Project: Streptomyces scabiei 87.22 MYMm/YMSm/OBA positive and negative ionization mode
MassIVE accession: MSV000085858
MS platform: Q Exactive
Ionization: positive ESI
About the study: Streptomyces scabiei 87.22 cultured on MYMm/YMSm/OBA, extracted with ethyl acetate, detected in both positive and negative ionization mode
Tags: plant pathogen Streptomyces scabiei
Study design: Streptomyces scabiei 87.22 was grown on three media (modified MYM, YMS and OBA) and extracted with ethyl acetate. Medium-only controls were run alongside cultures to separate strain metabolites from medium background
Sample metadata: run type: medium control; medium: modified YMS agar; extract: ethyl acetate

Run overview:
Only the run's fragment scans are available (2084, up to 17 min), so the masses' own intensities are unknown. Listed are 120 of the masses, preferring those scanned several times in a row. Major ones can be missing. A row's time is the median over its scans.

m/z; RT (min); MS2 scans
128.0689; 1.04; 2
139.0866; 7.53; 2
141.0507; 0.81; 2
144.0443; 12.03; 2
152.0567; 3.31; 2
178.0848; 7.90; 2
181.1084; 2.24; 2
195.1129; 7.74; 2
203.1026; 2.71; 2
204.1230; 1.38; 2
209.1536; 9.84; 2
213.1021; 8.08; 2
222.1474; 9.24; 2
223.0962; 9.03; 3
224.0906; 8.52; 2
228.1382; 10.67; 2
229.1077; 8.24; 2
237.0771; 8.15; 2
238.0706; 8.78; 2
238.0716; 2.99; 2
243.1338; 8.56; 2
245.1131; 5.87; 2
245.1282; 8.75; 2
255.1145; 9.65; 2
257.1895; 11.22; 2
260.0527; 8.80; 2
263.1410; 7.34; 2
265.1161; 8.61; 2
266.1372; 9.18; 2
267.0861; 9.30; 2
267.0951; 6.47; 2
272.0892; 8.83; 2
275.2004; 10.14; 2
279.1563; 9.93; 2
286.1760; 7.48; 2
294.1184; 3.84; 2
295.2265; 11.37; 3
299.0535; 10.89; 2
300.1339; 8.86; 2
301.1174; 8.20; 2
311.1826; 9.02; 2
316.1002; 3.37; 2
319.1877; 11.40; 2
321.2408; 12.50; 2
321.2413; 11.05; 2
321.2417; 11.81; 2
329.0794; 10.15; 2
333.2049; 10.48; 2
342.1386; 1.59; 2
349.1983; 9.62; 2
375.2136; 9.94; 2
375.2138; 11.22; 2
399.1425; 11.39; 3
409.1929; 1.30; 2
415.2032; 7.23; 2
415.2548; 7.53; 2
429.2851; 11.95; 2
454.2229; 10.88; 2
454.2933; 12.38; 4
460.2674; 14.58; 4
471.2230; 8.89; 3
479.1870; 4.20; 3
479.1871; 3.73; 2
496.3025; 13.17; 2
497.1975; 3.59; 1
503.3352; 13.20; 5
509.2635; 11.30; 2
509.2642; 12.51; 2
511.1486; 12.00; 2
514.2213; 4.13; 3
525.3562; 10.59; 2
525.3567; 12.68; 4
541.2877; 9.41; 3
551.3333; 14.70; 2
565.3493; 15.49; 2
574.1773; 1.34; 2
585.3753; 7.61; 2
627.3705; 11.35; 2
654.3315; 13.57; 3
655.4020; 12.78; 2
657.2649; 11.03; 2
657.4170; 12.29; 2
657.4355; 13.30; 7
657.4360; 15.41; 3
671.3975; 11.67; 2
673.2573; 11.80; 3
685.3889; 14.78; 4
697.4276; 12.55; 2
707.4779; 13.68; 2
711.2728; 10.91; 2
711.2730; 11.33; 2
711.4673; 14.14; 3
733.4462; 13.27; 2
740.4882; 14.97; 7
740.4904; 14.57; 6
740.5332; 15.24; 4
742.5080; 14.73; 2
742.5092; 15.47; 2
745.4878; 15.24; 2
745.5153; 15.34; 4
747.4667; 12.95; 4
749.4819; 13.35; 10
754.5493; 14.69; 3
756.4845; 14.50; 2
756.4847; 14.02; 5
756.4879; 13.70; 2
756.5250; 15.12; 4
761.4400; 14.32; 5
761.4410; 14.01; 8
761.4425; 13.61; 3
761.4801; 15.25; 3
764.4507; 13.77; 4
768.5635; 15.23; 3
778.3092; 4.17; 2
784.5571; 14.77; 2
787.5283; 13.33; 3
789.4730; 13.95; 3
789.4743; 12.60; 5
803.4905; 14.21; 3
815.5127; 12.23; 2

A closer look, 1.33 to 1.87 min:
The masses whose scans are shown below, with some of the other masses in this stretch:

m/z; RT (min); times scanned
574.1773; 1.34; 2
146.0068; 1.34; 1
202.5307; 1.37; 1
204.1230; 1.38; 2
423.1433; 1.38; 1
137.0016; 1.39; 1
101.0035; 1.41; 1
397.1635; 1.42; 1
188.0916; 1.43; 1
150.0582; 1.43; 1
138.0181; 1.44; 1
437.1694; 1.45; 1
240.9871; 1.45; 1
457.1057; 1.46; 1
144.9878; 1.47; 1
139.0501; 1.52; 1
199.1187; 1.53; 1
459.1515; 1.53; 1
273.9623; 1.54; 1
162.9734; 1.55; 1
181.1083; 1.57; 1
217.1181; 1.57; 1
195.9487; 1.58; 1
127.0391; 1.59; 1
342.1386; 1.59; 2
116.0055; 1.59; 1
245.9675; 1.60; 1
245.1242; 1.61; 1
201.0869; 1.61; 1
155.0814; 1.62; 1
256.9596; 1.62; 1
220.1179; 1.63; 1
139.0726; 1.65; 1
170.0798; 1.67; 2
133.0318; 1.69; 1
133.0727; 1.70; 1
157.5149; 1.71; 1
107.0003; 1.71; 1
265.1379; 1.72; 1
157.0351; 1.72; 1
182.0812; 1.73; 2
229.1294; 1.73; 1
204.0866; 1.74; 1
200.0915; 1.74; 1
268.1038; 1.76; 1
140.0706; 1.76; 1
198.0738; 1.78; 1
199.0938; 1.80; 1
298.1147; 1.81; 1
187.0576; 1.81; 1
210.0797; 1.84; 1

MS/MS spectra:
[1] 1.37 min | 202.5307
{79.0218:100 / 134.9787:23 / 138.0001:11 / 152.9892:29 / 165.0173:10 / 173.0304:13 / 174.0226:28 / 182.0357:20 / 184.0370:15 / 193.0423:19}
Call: No confident formula. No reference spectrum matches.

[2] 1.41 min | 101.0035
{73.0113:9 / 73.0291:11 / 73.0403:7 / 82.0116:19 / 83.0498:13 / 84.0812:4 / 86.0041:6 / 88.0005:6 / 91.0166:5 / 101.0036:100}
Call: No confident formula. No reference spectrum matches.

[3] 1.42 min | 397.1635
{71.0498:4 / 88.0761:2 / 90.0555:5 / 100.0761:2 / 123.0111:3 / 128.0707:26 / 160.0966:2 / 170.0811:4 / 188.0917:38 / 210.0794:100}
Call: Tentative formulas, best first: C15H29N2O8S+, score 0.61. If C15H29N2O8S+: assigned ions: 210.0794 C7H16NO4S+, 188.0917 C8H14NO4+, 170.0811 C8H12NO3+, 128.0707 C6H10NO2+, 90.0555 C3H8NO2+, 71.0498 C4H7O+. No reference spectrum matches.

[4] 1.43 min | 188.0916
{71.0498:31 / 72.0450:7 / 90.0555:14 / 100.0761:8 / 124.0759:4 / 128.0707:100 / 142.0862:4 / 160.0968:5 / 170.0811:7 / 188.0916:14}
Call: C8H14NO4+; most likely C8H13NO4 as [M+H]+. No structure assigned. (p = 0.75).
Fragment ions: 71.0498 = C4H7O+ | 72.0450 = C3H6NO+ | 90.0555 = C3H8NO2+ | 100.0761 = C5H10NO+ | 128.0707 = C6H10NO2+ | 160.0968 = C7H14NO3+ | 170.0811 = C8H12NO3+ | 188.0916 = C8H14NO4+ precursor

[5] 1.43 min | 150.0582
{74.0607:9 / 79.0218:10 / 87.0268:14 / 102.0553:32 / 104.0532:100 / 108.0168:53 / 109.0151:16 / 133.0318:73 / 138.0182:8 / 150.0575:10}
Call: [M+H]+ of C5H11NO2S, probably Methionine, CSCCC(N)C(=O)O. (p = 0.73). Likely class: Carboxylic acids and derivatives.
Ranked candidates for C5H11NO2S [M+H]+: 73% Methionine, CSCCC(N)C(=O)O | 27% not listed
Fragment ions: 74.0607 = C3H8NO+ | 79.0218 = C2H7OS+ | 87.0268 = C4H7S+ | 102.0553 = C4H8NO2+ | 104.0532 = C4H10NS+ | 133.0318 = C5H9O2S+ | 150.0575 = C5H12NO2S+ precursor

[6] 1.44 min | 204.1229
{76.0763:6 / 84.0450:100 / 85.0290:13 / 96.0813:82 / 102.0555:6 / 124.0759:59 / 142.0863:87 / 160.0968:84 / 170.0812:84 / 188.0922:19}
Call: Ion formula C9H18NO4+; adduct and structure open. (p = 1.00). Likely class: Carboxylic acids and derivatives.
Fragment ions: 76.0763 = C3H10NO+ | 84.0450 = C4H6NO+ | 85.0290 = C4H5O2+ | 96.0813 = C6H10N+ | 102.0555 = C4H8NO2+ | 124.0759 = C7H10NO+ | 142.0863 = C7H12NO2+ | 160.0968 = C7H14NO3+ | 170.0812 = C8H12NO3+ | 188.0922 = C8H14NO4+

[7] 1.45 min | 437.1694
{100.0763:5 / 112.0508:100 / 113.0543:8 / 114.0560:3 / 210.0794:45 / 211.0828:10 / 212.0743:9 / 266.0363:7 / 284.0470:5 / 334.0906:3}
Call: Small ions: 112.0508 C4H6N3O+. Tentative formulas, best first: C16H29N4O8S+, score 0.10. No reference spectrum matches.

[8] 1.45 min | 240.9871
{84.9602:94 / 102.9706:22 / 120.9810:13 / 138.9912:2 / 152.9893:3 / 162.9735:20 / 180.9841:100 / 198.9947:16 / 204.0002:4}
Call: Reads as inorganic or metal-containing ion. (p = 0.80)

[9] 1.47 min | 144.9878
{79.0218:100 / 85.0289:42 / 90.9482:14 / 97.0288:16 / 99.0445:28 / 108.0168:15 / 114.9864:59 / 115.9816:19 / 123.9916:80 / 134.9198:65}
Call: No confident formula. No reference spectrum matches.

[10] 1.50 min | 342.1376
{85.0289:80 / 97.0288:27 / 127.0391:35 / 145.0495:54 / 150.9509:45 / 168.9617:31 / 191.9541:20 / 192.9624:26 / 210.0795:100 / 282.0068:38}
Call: Small ions: 127.0391 C6H7O3+, 97.0288 C5H5O2+, 85.0289 C4H5O2+. No confident formula. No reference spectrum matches.

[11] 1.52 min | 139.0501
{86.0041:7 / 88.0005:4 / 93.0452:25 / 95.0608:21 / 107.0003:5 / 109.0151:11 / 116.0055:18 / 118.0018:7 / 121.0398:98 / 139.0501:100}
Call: [M+H]+ of C6H6N2O2; best candidate, uncertain: Urocanic acid, O=C(O)C=Cc1cnc[nH]1. (p = 0.67).
Ranked candidates for C6H6N2O2 [M+H]+: 67% Urocanic acid, O=C(O)C=Cc1cnc[nH]1 | 13% 2-(1H-pyrimidin-6-ylidene)acetic acid, O=C(O)C=C1C=CN=CN1 | 3% OC(O)=CC=C1N=CC=N1 (in silico) | 17% not listed
Fragment ions: 93.0452 = C5H5N2+ | 95.0608 = C5H7N2+ | 109.0151 = C5H3NO2+• | 121.0398 = C6H5N2O+ | 139.0501 = C6H7N2O2+ precursor

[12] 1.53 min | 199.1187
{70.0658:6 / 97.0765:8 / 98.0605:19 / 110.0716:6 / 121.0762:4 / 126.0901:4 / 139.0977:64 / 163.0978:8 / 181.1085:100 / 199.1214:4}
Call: C8H15N4O2+; most likely C8H14N4O2 as [M+H]+. No structure assigned. (p = 0.88).
Fragment ions: 70.0658 = C4H8N+ | 97.0765 = C5H9N2+ | 98.0605 = C5H8NO+ | 110.0716 = C5H8N3+ | 121.0762 = C7H9N2+ | 139.0977 = C6H11N4+ | 163.0978 = C8H11N4+ | 181.1085 = C8H13N4O+ | 199.1214 = C8H15N4O2+ precursor

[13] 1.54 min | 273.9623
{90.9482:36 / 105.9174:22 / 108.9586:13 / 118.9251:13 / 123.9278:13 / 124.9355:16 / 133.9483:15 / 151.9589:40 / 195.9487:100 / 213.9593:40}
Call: Reads as inorganic or metal-containing ion. (p = 0.80)

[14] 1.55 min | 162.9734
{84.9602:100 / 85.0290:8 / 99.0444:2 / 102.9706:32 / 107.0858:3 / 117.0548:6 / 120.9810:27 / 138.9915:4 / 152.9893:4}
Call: Probably not a sample metabolite as such: calcium adduct ion, CaC3H7O3S+. (p = 0.65)

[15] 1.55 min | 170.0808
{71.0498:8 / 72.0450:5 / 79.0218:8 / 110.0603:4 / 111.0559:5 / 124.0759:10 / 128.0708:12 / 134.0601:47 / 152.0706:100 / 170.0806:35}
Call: C8H12NO3+; most likely C8H11NO3 as [M+H]+. No structure assigned. (p = 0.96).
Ranked candidates for C8H11NO3 [M+H]+: 35% pyridoxine, Cc1ncc(CO)c(CO)c1O | 5% 1-[3,4-bis(hydroxymethyl)-1H-pyrrol-2-yl]ethanone, CC(=O)c1[nH]cc(CO)c1CO | 60% not listed
Fragment ions: 71.0498 = C4H7O+ | 72.0450 = C3H6NO+ | 124.0759 = C7H10NO+ | 128.0708 = C6H10NO2+ | 134.0601 = C8H8NO+ | 152.0706 = C8H10NO2+ | 170.0806 = C8H12NO3+ precursor

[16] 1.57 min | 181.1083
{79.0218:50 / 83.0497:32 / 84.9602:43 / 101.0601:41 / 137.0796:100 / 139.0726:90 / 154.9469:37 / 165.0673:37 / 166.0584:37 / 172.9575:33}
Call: Ion formula C8H13N4O+; adduct and structure open. A better scan would help confirm this. Some main peaks are unassigned, so the spectrum may be mixed.

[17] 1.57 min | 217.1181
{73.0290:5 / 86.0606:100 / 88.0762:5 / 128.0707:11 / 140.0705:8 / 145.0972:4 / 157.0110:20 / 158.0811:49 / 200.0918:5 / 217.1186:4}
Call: C9H17N2O4+; most likely C9H16N2O4 as [M+H]+. No structure assigned. (p = 0.89). Likely class: Carboxylic acids and derivatives.
Fragment ions: 73.0290 = C3H5O2+ | 86.0606 = C4H8NO+ | 88.0762 = C4H10NO+ | 128.0707 = C6H10NO2+ | 140.0705 = C7H10NO2+ | 158.0811 = C7H12NO3+ | 200.0918 = C9H14NO4+ | 217.1186 = C9H17N2O4+ precursor

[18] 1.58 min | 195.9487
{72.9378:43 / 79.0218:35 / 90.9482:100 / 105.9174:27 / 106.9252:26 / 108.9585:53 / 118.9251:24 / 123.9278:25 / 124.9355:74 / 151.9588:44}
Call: Reads as inorganic or metal-containing ion. (p = 0.80)

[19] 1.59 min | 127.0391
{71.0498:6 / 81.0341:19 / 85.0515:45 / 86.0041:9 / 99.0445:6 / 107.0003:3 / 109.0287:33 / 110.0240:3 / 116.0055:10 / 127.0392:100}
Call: Ion formula C6H7O3+; adduct and structure open.

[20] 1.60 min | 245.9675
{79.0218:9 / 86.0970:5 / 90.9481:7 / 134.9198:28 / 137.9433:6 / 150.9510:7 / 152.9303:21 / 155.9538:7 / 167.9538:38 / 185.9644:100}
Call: Reads as inorganic or metal-containing ion. (p = 0.80)

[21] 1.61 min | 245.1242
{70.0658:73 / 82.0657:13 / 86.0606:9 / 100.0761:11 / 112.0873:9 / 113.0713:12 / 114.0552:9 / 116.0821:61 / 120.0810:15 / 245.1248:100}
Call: Ion formula C9H17N4O4+; adduct and structure open. (p = 0.99).
Ranked candidates for C9H16N4O4 [M+H]+: 11% N=C(N)NCCC(O)C(C(=O)O)N1CCC1=O | 89% not listed
Fragment ions: 70.0658 = C4H8N+ | 82.0657 = C5H8N+ | 86.0606 = C4H8NO+ | 100.0761 = C5H10NO+ | 112.0873 = C5H10N3+ | 113.0713 = C5H9N2O+ | 114.0552 = C5H8NO2+ | 116.0821 = C4H10N3O+ | 120.0810 = C8H10N+ | 245.1248 = C9H17N4O4+ precursor

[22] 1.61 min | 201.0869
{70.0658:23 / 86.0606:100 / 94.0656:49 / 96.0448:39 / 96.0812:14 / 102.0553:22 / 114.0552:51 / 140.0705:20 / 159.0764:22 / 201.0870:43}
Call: Ion formula C8H13N2O4+; adduct and structure open. (p = 0.99).
Ranked candidates for C8H12N2O4 [M+H]+: 16% NC(CC1CN2C(=O)CC2O1)C(=O)O | 84% not listed
Fragment ions: 70.0658 = C4H8N+ | 86.0606 = C4H8NO+ | 94.0656 = C6H8N+ | 96.0448 = C5H6NO+ | 96.0812 = C6H10N+ | 102.0553 = C4H8NO2+ | 114.0552 = C5H8NO2+ | 140.0705 = C7H10NO2+ | 159.0764 = C6H11N2O3+ | 201.0870 = C8H13N2O4+ precursor

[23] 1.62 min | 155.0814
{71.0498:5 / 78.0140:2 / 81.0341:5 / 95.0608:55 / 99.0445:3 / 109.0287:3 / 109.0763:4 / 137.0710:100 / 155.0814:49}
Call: C7H11N2O2+; most likely C7H10N2O2 as [M+H]+. No structure assigned. (p = 0.96).
Fragment ions: 71.0498 = C4H7O+ | 81.0341 = C5H5O+ | 95.0608 = C5H7N2+ | 137.0710 = C7H9N2O+ | 155.0814 = C7H11N2O2+ precursor

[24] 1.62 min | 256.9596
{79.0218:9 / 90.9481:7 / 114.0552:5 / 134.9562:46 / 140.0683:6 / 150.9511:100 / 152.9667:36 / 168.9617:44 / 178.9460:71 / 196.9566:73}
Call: Reads as inorganic or metal-containing ion. (p = 0.80)

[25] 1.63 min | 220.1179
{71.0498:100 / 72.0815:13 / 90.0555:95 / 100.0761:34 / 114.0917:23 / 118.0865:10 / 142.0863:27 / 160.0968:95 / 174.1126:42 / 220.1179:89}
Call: C9H18NO5+; most likely C9H17NO5 as [M+H]+. No structure assigned. (p = 0.94).
Ranked candidates for C9H17NO5 [M+H]+: 26% pantothenic acid, CC(C)(CO)C(O)C(=O)NCCC(=O)O | 74% not listed
Fragment ions: 71.0498 = C4H7O+ | 72.0815 = C4H10N+ | 90.0555 = C3H8NO2+ | 100.0761 = C5H10NO+ | 114.0917 = C6H12NO+ | 118.0865 = C5H12NO2+ | 142.0863 = C7H12NO2+ | 160.0968 = C7H14NO3+ | 174.1126 = C8H16NO3+ | 220.1179 = C9H18NO5+ precursor

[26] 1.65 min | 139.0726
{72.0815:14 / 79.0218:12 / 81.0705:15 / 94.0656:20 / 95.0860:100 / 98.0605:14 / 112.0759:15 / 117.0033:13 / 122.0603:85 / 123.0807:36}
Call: Best ion formula, uncertain: C4H7N6+. Possibly formed in the source. Some main peaks are unassigned, so the spectrum may be mixed.

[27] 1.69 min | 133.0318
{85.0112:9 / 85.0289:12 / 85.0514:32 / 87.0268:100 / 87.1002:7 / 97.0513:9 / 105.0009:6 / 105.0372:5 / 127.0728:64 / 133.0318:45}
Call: C5H9O2S+; most likely C5H8O2S as [M+H]+. No structure assigned. (p = 0.90).
Ranked candidates for C5H8O2S [M+H]+: 49% 3-methylsulfanyloxolan-2-one, CSC1CCOC1=O | 4% C=CCOC(=O)SC (in silico) | 47% not listed
Fragment ions: 85.0112 = C4H5S+ | 85.0289 = C4H5O2+ | 87.0268 = C4H7S+ | 105.0009 = C3H5O2S+ | 105.0372 = C4H9OS+ | 133.0318 = C5H9O2S+ precursor

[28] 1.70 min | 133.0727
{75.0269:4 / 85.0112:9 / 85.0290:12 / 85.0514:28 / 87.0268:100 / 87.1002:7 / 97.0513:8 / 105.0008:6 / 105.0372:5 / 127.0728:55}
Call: No confident formula. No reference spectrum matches.

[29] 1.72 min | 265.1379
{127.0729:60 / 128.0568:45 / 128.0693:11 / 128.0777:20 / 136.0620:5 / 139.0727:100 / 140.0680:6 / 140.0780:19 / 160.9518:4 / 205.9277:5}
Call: [M+H]+ of C7H12N12; best candidate, uncertain: Nc1nc(N)nc(NCNc2nc(N)nc(N)n2)n1. (p = 0.63).
Ranked candidates for C7H12N12 [M+H]+: 63% Nc1nc(N)nc(NCNc2nc(N)nc(N)n2)n1 | 37% not listed

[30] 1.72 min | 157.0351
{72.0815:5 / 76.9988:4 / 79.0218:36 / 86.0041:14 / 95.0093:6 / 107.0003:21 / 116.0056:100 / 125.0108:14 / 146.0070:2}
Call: Best ion formula, uncertain: C4H13O2S2+. This spectrum alone may not be enough to confirm it. Some main peaks are unassigned, so the spectrum may be mixed.

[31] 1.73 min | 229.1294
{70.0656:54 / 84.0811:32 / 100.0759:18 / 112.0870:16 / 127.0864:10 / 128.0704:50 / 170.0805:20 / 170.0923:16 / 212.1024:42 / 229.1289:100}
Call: C9H17N4O3+; most likely C9H16N4O3 as [M+H]+. No structure assigned. (p = 0.77). Likely class: Carboxylic acids and derivatives.
Fragment ions: 70.0656 = C4H8N+ | 84.0811 = C5H10N+ | 100.0759 = C5H10NO+ | 112.0870 = C5H10N3+ | 127.0864 = C6H11N2O+ | 128.0704 = C6H10NO2+ | 170.0923 = C7H12N3O2+ | 212.1024 = C9H14N3O3+ | 229.1289 = C9H17N4O3+ precursor

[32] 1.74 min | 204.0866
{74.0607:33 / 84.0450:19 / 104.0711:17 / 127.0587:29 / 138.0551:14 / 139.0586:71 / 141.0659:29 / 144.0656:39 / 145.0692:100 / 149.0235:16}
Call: C8H14NO5+; most likely C8H13NO5 as [M+H]+. No structure assigned. Some main peaks are unassigned, so the spectrum may be mixed.

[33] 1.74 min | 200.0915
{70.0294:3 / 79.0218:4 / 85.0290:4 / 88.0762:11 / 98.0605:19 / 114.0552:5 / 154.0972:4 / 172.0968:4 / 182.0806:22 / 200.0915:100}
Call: Ion formula C9H14NO4+; adduct and structure open. (p = 0.99).
Fragment ions: 70.0294 = C3H4NO+ | 85.0290 = C4H5O2+ | 88.0762 = C4H10NO+ | 98.0605 = C5H8NO+ | 114.0552 = C5H8NO2+ | 172.0968 = C8H14NO3+ | 182.0806 = C9H12NO3+ | 200.0915 = C9H14NO4+ precursor

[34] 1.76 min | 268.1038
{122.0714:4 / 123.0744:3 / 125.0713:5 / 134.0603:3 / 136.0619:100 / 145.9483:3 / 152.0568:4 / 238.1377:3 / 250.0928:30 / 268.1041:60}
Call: C10H14N5O4+; most likely C10H13N5O4 as [M+H]+. No structure assigned. (p = 0.99).
Ranked candidates for C10H13N5O4 [M+H]+: 46% Adenosine, Nc1ncnc2c1ncn2C1OC(CO)C(O)C1O | 9% 5-[(6-aminopurin-9-yl)methyl]oxolane-2,3,4-triol, Nc1ncnc2c1ncn2CC1OC(O)C(O)C1O | 4% 5-(6-aminopurin-9-yl)-2,3,4-trihydroxypentanal, Nc1ncnc2c1ncn2CC(O)C(O)C(O)C=O | 4% 2-(hydroxymethyl)-5-(7H-purin-6-ylamino)oxolane-3,4-diol, OCC1OC(Nc2ncnc3nc[nH]c23)C(O)C1O | 37% not listed
Fragment ions: 125.0713 = C6H9N2O+ | 136.0619 = C5H6N5+ | 268.1041 = C10H14N5O4+ precursor

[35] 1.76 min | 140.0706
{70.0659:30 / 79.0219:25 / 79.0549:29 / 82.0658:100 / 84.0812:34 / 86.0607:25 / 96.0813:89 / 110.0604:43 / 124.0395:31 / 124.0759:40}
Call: Ion formula C7H10NO2+; adduct and structure open. (p = 0.97).
Fragment ions: 70.0659 = C4H8N+ | 79.0549 = C6H7+ | 82.0658 = C5H8N+ | 84.0812 = C5H10N+ | 86.0607 = C4H8NO+ | 96.0813 = C6H10N+ | 110.0604 = C6H8NO+ | 124.0395 = C6H6NO2+

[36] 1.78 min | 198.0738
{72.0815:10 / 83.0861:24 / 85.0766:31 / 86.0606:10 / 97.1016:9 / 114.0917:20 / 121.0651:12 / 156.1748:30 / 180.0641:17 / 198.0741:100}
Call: Best ion formula, uncertain: C7H13NNaO4+. This ion alone may not settle the call.

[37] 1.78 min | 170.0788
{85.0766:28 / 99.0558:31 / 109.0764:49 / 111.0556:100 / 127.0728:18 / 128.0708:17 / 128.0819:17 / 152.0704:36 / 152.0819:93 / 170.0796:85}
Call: Losses from the precursor: HNCO to 127.0728. Small ions: 128.0819 C5H10N3O+, 128.0708 C6H10NO2+, 111.0556 C5H7N2O+, 99.0558 C4H7N2O+. No confident formula. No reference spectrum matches.

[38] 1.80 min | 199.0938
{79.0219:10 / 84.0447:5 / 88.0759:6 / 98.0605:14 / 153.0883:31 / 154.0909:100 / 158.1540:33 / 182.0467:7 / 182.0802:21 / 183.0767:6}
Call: Losses from the precursor: CH2O2 to 153.0883. No confident formula. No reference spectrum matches.

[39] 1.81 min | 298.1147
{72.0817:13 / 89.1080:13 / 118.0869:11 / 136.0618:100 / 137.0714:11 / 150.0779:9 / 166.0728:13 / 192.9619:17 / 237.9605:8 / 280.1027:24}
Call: Losses from the precursor: C5H8O4 to 166.0728, C6H10O5 to 136.0618. Tentative formulas, best first: C11H16N5O5+, score 0.74. If right, neutral C11H15N5O5, [M+H]+. If C11H16N5O5+: assigned product ions: 166.0728 C6H8N5O+, 150.0779 C6H8N5+, 137.0714 C7H9N2O+, 136.0618 C5H6N5+, 118.0869 C5H12NO2+, 72.0817 C4H10N+. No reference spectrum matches.

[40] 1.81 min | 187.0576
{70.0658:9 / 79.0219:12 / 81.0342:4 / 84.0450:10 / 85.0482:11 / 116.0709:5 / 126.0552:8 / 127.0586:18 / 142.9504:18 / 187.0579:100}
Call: Small ions: 84.0450 C4H6NO+. Often a marker: 84.0450 (glutamate or glutamine fragment); isomers are possible. No confident formula. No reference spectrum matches.

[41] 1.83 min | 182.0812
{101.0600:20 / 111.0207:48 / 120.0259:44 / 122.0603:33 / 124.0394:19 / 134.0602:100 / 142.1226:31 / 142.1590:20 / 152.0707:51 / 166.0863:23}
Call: Ion formula C9H12NO3+; adduct and structure open. (p = 0.99).
Fragment ions: 101.0600 = C5H9O2+ | 122.0603 = C7H8NO+ | 124.0394 = C6H6NO2+ | 134.0602 = C8H8NO+ | 152.0707 = C8H10NO2+

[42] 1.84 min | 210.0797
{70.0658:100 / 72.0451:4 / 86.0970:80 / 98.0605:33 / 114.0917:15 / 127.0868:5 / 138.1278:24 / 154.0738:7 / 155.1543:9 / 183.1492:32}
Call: Best ion formula, uncertain: C7H16NO4S+. (p = 0.53).
Ranked candidates for C7H15NO4S [M+H]+: 36% 3[N-Morpholino]propane sulfonic acid, O=S(=O)(O)CCCN1CCOCC1 | 64% not listed
Fragment ions: 70.0658 = C4H8N+ | 72.0451 = C3H6NO+ | 86.0970 = C5H12N+ | 98.0605 = C5H8NO+ | 114.0917 = C6H12NO+

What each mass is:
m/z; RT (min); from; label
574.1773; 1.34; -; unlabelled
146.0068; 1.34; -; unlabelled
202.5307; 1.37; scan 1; unlabelled
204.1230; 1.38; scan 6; C9H18NO4+
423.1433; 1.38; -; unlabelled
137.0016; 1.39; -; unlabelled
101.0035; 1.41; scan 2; unlabelled
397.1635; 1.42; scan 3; unlabelled
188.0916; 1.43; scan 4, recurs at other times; probably C8H13NO4 [M+H]+ (perhaps background, or a peak's tail)
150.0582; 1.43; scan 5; likely Methionine, C5H11NO2S [M+H]+
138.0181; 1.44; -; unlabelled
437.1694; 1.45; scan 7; unlabelled
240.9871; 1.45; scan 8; probably an inorganic or metal-containing ion
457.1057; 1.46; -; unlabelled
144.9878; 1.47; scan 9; unlabelled
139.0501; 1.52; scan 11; tentatively Urocanic acid, C6H6N2O2 [M+H]+
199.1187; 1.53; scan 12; probably C8H14N4O2 [M+H]+
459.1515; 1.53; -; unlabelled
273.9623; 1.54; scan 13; probably an inorganic or metal-containing ion
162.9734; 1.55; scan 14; probably a calcium adduct ion
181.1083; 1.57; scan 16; probably C8H13N4O+ (the spectrum may be mixed)
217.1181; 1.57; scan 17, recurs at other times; probably C9H16N2O4 [M+H]+ (perhaps background, or a peak's tail)
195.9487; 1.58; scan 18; probably an inorganic or metal-containing ion
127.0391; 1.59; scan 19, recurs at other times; probably C6H7O3+ (perhaps background, or a peak's tail)
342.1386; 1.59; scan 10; unlabelled
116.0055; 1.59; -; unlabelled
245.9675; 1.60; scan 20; probably an inorganic or metal-containing ion
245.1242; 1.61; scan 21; C9H17N4O4+
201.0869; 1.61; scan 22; C8H13N2O4+
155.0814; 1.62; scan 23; probably C7H10N2O2 [M+H]+
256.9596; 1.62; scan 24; probably an inorganic or metal-containing ion
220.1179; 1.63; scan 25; probably C9H17NO5 [M+H]+
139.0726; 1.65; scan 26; tentatively C4H7N6+ (the spectrum may be mixed)
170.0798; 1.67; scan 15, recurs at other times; probably C8H11NO3 [M+H]+ (perhaps background, or a peak's tail)
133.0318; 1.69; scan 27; probably C5H8O2S [M+H]+
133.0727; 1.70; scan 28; unlabelled
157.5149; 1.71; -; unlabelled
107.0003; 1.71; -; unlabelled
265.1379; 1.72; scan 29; tentatively Nc1nc(N)nc(NCNc2nc(N)nc(N)n2)n1, C7H12N12 [M+H]+, usually a lab contaminant
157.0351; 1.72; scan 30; tentatively C4H13O2S2+ (the spectrum may be mixed)
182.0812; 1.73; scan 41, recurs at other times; C9H12NO3+ (perhaps background, or a peak's tail)
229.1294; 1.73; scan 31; probably C9H16N4O3 [M+H]+
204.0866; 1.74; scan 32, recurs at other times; probably C8H13NO5 [M+H]+ (the spectrum may be mixed) (perhaps background, or a peak's tail)
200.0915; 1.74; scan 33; C9H14NO4+
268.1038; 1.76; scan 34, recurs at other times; probably C10H13N5O4 [M+H]+ (perhaps background, or a peak's tail)
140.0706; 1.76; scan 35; C7H10NO2+
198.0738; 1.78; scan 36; tentatively C7H13NNaO4+
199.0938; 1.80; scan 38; unlabelled
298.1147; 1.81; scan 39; unlabelled
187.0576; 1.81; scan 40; unlabelled
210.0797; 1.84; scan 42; tentatively C7H16NO4S+